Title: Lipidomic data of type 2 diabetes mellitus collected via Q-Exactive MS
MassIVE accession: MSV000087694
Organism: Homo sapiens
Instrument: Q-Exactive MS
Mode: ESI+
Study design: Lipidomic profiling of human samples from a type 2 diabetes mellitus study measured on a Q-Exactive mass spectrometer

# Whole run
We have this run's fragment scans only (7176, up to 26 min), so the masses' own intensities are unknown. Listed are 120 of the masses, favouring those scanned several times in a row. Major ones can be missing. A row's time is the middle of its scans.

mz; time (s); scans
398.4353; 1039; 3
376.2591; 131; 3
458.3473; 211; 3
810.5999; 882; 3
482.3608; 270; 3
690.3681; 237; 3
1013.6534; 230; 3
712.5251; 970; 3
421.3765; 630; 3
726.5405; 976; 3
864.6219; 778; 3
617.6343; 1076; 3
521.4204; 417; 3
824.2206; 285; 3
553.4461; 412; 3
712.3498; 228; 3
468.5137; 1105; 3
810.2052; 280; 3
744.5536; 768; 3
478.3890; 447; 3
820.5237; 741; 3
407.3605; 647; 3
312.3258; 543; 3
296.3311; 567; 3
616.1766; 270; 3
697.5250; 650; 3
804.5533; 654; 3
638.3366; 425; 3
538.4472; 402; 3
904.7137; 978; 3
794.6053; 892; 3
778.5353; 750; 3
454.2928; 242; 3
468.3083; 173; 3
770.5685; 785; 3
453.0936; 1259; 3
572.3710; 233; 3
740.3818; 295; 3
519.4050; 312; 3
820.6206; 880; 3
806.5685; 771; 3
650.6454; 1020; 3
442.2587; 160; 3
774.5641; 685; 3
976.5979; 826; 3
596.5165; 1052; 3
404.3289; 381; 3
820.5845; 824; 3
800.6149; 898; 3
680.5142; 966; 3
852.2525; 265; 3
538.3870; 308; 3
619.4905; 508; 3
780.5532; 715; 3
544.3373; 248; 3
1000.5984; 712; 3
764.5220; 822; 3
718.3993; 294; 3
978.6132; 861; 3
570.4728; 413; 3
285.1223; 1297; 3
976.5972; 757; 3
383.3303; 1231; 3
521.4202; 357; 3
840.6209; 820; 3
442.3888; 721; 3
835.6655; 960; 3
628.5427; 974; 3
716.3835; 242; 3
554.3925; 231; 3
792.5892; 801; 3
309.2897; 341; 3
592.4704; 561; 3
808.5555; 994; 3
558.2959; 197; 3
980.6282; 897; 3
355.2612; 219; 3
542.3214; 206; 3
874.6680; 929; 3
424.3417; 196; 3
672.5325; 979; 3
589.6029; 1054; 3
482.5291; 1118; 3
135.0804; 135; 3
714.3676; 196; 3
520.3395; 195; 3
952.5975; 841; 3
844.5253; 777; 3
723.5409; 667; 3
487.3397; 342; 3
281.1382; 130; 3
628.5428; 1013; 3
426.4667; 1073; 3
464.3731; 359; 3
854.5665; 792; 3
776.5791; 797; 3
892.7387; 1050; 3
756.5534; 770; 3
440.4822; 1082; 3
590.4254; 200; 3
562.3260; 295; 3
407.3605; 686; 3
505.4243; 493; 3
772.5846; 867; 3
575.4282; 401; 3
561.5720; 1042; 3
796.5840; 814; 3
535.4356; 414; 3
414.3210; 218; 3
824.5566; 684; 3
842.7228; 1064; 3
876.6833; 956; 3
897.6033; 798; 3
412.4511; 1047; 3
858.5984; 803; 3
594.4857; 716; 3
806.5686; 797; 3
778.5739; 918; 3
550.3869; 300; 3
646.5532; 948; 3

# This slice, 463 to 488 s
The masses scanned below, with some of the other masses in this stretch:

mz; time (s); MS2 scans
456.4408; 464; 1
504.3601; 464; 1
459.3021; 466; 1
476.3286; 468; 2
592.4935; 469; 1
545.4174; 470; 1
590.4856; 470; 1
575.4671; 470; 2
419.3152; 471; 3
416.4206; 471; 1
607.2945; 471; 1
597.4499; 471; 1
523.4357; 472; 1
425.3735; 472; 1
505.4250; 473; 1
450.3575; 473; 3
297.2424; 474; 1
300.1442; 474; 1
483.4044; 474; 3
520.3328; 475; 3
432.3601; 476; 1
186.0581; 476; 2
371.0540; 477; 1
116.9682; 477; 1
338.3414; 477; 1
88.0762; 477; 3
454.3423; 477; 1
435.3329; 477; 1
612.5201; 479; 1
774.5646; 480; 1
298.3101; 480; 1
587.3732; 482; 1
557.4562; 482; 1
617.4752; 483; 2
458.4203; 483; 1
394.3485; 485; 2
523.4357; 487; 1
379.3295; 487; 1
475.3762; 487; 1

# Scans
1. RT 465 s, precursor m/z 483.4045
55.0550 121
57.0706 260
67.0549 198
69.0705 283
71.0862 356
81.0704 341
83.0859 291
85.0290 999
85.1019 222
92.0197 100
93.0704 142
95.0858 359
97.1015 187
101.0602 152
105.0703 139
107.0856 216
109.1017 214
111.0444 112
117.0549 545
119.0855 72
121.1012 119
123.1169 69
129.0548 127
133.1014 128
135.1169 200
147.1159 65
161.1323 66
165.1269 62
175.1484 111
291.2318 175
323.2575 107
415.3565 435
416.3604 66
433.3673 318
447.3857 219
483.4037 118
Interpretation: Mass differences fit 2 H2O to 447.3857. Low-mass fragments fit 135.1169 C10H15+, 133.1014 C10H13+, 129.0548 C6H9O3+, 123.1169 C9H15+, 121.1012 C9H13+, 119.0855 C9H11+, 117.0549 C5H9O3+, 111.0444 C6H7O2+, 109.1017 C8H13+, 107.0856 C8H11+, 105.0703 C8H9+, 101.0602 C5H9O2+, 97.1015 C7H13+, 95.0858 C7H11+, 93.0704 C7H9+, 85.1019 C6H13+, 85.0290 C4H5O2+, 83.0859 C6H11+, 81.0704 C6H9+, 71.0862 C5H11+, 69.0705 C5H9+, 67.0549 C5H7+.

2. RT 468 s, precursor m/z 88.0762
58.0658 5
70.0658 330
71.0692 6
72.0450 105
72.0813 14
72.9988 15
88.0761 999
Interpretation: C4H10NO+; most likely C4H9NO as [M+H]+. No structure assigned. (p = 0.83).
Peak assignments: 70.0658 C4H8N+; 72.0450 C3H6NO+; 88.0761 precursor

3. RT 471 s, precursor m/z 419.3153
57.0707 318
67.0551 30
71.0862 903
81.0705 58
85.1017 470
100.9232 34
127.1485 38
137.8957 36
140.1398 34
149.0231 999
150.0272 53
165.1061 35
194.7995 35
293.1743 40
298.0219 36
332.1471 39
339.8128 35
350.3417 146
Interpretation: C26H43O4+; most likely C26H42O4 as [M+H]+. No structure assigned. (p = 0.97).
Peak assignments: 57.0707 C4H9+; 71.0862 C5H11+; 81.0705 C6H9+; 85.1017 C6H13+; 149.0231 C8H5O3+

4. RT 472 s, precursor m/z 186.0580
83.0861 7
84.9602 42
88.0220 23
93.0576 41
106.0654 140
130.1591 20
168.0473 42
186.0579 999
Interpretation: Ion formula probably C8H12NO2S+. (p = 0.62).
Peak assignments: 83.0861 C6H11+; 88.0220 C3H6NS+; 93.0576 C6H7N+•; 106.0654 C7H8N+; 168.0473 C8H10NOS+; 186.0579 precursor

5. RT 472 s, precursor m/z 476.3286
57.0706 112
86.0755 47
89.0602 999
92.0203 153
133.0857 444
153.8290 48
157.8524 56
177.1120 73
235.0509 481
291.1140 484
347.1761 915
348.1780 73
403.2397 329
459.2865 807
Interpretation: Ion formula probably C28H47NO3P+. This ion alone may not settle the call.

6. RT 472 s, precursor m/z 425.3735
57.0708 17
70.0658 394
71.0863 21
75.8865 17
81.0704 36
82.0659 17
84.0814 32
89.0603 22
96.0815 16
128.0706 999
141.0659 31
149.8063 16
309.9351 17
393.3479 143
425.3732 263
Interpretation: C25H49N2O3+; most likely C25H48N2O3 as [M+H]+. No structure assigned. (p = 0.96). Likely class: Carboxylic acids and derivatives.
Peak assignments: 70.0658 C4H8N+; 128.0706 C6H10NO2+; 393.3479 C24H45N2O2+; 425.3732 precursor
Ranked candidates for C25H48N2O3 [M+H]+: 16% CCCCCCCCCCCCCCCCCCNC(=O)C1CCCN1C(=O)OC (in silico); 84% not listed

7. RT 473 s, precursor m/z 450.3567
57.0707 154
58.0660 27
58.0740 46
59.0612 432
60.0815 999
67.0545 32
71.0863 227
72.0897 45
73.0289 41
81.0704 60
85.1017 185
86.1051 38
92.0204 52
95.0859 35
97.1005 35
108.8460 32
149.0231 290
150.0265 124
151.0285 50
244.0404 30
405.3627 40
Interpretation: Low-mass fragments fit 85.1017 C6H13+, 81.0704 C6H9+.

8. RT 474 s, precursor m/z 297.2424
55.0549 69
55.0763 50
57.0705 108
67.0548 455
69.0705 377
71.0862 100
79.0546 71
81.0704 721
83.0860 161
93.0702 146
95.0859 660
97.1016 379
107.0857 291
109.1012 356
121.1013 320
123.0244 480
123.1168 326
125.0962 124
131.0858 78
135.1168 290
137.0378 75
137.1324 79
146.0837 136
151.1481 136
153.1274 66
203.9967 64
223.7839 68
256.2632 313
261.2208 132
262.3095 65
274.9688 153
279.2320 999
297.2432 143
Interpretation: Ion formula C18H33O3+; adduct and structure open. (p = 1.00).
Peak assignments: 55.0549 C4H7+; 57.0705 C4H9+; 67.0548 C5H7+; 69.0705 C5H9+; 71.0862 C5H11+; 79.0546 C6H7+; 81.0704 C6H9+; 83.0860 C6H11+; 93.0702 C7H9+; 95.0859 C7H11+; 97.1016 C7H13+; 107.0857 C8H11+; 109.1012 C8H13+; 121.1013 C9H13+; 123.1168 C9H15+; 125.0962 C8H13O+; 131.0858 C10H11+; 135.1168 C10H15+; 137.1324 C10H17+; 151.1481 C11H19+; 153.1274 C10H17O+; 279.2320 C18H31O2+; 297.2432 precursor

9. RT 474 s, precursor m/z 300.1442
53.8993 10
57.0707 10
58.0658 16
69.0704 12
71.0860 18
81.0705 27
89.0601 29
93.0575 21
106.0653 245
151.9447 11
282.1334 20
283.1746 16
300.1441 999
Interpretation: Ion C14H22NO6+; neutral C14H21NO6, RDBE 5; structure open.
Peak assignments: 57.0707 C4H9+; 58.0658 C3H8N+; 69.0704 C5H9+; 71.0860 C5H11+; 81.0705 C6H9+; 89.0601 C4H9O2+; 106.0653 C7H8N+; 300.1441 precursor

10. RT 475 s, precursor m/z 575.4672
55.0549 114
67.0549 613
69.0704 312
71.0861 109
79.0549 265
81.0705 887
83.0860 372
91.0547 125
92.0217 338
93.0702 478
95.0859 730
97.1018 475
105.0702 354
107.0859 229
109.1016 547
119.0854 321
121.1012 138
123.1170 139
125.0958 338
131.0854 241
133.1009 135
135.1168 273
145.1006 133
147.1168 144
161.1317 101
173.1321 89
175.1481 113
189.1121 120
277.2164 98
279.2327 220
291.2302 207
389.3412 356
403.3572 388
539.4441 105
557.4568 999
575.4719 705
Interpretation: Ion formula probably C36H63O5+. (p = 0.86).
Peak assignments: 55.0549 C4H7+; 67.0549 C5H7+; 69.0704 C5H9+; 71.0861 C5H11+; 79.0549 C6H7+; 81.0705 C6H9+; 83.0860 C6H11+; 91.0547 C7H7+; 93.0702 C7H9+; 95.0859 C7H11+; 97.1018 C7H13+; 105.0702 C8H9+; 107.0859 C8H11+; 109.1016 C8H13+; 119.0854 C9H11+; 121.1012 C9H13+; 123.1170 C9H15+; 125.0958 C8H13O+; 131.0854 C10H11+; 133.1009 C10H13+; 135.1168 C10H15+; 147.1168 C11H15+; 173.1321 C13H17+; 175.1481 C13H19+; 189.1121 C9H17O4+; 277.2164 C18H29O2+; 279.2327 C18H31O2+; 403.3572 C27H47O2+; 557.4568 C36H61O4+; 575.4719 precursor

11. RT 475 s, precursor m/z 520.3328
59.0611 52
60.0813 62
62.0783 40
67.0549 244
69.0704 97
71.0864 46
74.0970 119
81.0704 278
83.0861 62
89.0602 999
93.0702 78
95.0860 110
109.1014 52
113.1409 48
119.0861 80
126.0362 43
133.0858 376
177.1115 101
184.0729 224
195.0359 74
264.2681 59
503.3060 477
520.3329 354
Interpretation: [M+NH4]+ of C22H46O12; a weak lead is undecaethylene glycol, OCCOCCOCCOCCOCCOCCOCCOCCOCCOCCOCCO or something close to it. (p = 0.68).
Peak assignments: 67.0549 C5H7+; 69.0704 C5H9+; 71.0864 C5H11+; 81.0704 C6H9+; 83.0861 C6H11+; 89.0602 C4H9O2+; 93.0702 C7H9+; 95.0860 C7H11+; 109.1014 C8H13+; 119.0861 C9H11+; 133.0858 C6H13O3+; 520.3329 precursor
Ranked candidates for C22H46O12 [M+NH4]+: 35% undecaethylene glycol, OCCOCCOCCOCCOCCOCCOCCOCCOCCOCCOCCO; 65% not listed

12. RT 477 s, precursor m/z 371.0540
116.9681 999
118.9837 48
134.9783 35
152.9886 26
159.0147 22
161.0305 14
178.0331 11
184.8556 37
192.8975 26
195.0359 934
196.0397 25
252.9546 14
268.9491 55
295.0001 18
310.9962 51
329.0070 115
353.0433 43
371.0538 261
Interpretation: Reads as metal adduct ion. (p = 0.78)

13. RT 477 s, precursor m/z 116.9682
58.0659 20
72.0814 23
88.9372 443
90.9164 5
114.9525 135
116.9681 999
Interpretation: Reads as inorganic or metal-containing ion. (p = 0.80)

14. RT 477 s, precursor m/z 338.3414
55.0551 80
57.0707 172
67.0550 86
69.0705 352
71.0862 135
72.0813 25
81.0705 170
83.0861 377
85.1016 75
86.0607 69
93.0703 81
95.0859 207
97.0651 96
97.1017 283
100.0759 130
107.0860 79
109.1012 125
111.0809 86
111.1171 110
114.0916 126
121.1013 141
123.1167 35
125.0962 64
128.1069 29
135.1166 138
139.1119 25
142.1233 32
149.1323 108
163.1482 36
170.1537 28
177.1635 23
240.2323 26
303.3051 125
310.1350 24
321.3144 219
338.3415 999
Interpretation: A weak lead: FA 22:1 amide, C22H43NO, [M+H]+. (p = 0.58).
Peak assignments: 55.0551 C4H7+; 57.0707 C4H9+; 67.0550 C5H7+; 69.0705 C5H9+; 71.0862 C5H11+; 72.0813 C4H10N+; 81.0705 C6H9+; 83.0861 C6H11+; 85.1016 C6H13+; 86.0607 C4H8NO+; 93.0703 C7H9+; 95.0859 C7H11+; 97.0651 C6H9O+; 97.1017 C7H13+; 100.0759 C5H10NO+; 107.0860 C8H11+; 109.1012 C8H13+; 111.0809 C7H11O+; 111.1171 C8H15+; 114.0916 C6H12NO+; 121.1013 C9H13+; 123.1167 C9H15+; 125.0962 C8H13O+; 128.1069 C7H14NO+; 135.1166 C10H15+; 139.1119 C9H15O+; 142.1233 C8H16NO+; 149.1323 C11H17+; 163.1482 C12H19+; 170.1537 C10H20NO+; 177.1635 C13H21+; 240.2323 C15H30NO+; 303.3051 C22H39+; 338.3415 precursor

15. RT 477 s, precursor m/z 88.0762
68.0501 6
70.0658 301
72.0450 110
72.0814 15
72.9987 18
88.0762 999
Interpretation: C4H10NO+; most likely C4H9NO as [M+H]+. No structure assigned. (p = 0.83).
Peak assignments: 70.0658 C4H8N+; 72.0450 C3H6NO+; 88.0762 precursor

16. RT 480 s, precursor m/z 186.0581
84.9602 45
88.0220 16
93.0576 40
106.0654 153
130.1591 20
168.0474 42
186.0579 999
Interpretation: Ion formula probably C8H12NO2S+. (p = 0.62).
Peak assignments: 88.0220 C3H6NS+; 93.0576 C6H7N+•; 106.0654 C7H8N+; 168.0474 C8H10NOS+; 186.0579 precursor

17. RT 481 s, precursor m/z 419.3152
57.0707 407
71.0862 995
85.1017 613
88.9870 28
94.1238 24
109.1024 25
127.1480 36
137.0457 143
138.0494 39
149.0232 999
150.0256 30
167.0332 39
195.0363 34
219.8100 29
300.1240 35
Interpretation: C26H43O4+; most likely C26H42O4 as [M+H]+. No structure assigned. (p = 0.98).
Peak assignments: 57.0707 C4H9+; 71.0862 C5H11+; 85.1017 C6H13+; 149.0232 C8H5O3+

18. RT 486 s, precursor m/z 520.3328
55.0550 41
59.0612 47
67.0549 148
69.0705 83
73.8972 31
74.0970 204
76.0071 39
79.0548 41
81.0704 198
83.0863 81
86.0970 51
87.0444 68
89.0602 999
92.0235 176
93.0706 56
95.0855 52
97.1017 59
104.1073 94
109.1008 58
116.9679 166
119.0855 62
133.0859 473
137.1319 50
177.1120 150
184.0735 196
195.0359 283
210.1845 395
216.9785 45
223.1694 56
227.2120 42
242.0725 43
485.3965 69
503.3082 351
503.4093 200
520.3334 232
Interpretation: Ion formula C22H50NO12+; adduct and structure open. (p = 0.95).
Peak assignments: 55.0550 C4H7+; 67.0549 C5H7+; 69.0705 C5H9+; 79.0548 C6H7+; 81.0704 C6H9+; 83.0863 C6H11+; 87.0444 C4H7O2+; 89.0602 C4H9O2+; 93.0706 C7H9+; 95.0855 C7H11+; 97.1017 C7H13+; 109.1008 C8H13+; 119.0855 C9H11+; 133.0859 C6H13O3+; 137.1319 C10H17+; 177.1120 C8H17O4+; 223.1694 C14H23O2+; 503.3082 C22H47O12+; 520.3334 precursor

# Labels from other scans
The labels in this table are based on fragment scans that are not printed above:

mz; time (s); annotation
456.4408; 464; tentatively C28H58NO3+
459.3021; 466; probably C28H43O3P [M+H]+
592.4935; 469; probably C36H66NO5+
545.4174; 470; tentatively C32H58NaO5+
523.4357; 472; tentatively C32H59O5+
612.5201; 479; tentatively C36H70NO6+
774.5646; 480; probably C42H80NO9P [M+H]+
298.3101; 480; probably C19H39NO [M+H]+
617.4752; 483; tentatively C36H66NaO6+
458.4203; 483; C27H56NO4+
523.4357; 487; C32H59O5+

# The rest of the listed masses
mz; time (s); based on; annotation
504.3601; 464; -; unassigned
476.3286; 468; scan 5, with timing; probably [M+NH4]+ of the molecule that gives 459.3021 (C28H43O3P)
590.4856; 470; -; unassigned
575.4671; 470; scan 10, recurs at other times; tentatively C36H63O5+ (perhaps background, or a peak's tail)
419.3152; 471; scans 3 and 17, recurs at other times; probably C26H42O4 [M+H]+ (perhaps background, or a peak's tail)
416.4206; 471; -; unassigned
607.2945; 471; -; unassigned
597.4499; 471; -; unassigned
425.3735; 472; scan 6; probably C25H48N2O3 [M+H]+
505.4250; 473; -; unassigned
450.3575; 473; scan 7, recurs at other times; unassigned (perhaps background, or a peak's tail)
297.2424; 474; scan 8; C18H33O3+
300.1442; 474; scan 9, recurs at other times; C14H22NO6+ (perhaps background, or a peak's tail)
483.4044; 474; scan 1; unassigned
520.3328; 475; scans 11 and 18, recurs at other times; tentatively undecaethylene glycol or an isomer, C22H46O12 [M+NH4]+, usually a lab contaminant (perhaps background, or a peak's tail)
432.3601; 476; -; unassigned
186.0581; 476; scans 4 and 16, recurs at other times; tentatively C8H12NO2S+ (perhaps background, or a peak's tail)
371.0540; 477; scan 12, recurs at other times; probably a metal adduct ion (perhaps background, or a peak's tail)
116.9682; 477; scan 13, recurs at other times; probably an inorganic or metal-containing ion (perhaps background, or a peak's tail)
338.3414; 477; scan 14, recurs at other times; tentatively FA 22:1 amide, C22H43NO [M+H]+, usually a lab contaminant (perhaps background, or a peak's tail)
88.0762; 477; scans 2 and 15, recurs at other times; probably C4H9NO [M+H]+ (perhaps background, or a peak's tail)
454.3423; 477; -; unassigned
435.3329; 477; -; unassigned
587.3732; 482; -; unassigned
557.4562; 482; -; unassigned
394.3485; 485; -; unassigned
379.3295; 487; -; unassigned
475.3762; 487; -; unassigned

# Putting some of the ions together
- At 466 s, 2 masses probably come from one molecule, C28H43O3P: 459.3021 [M+H]+ and 476.3286 [M+NH4]+.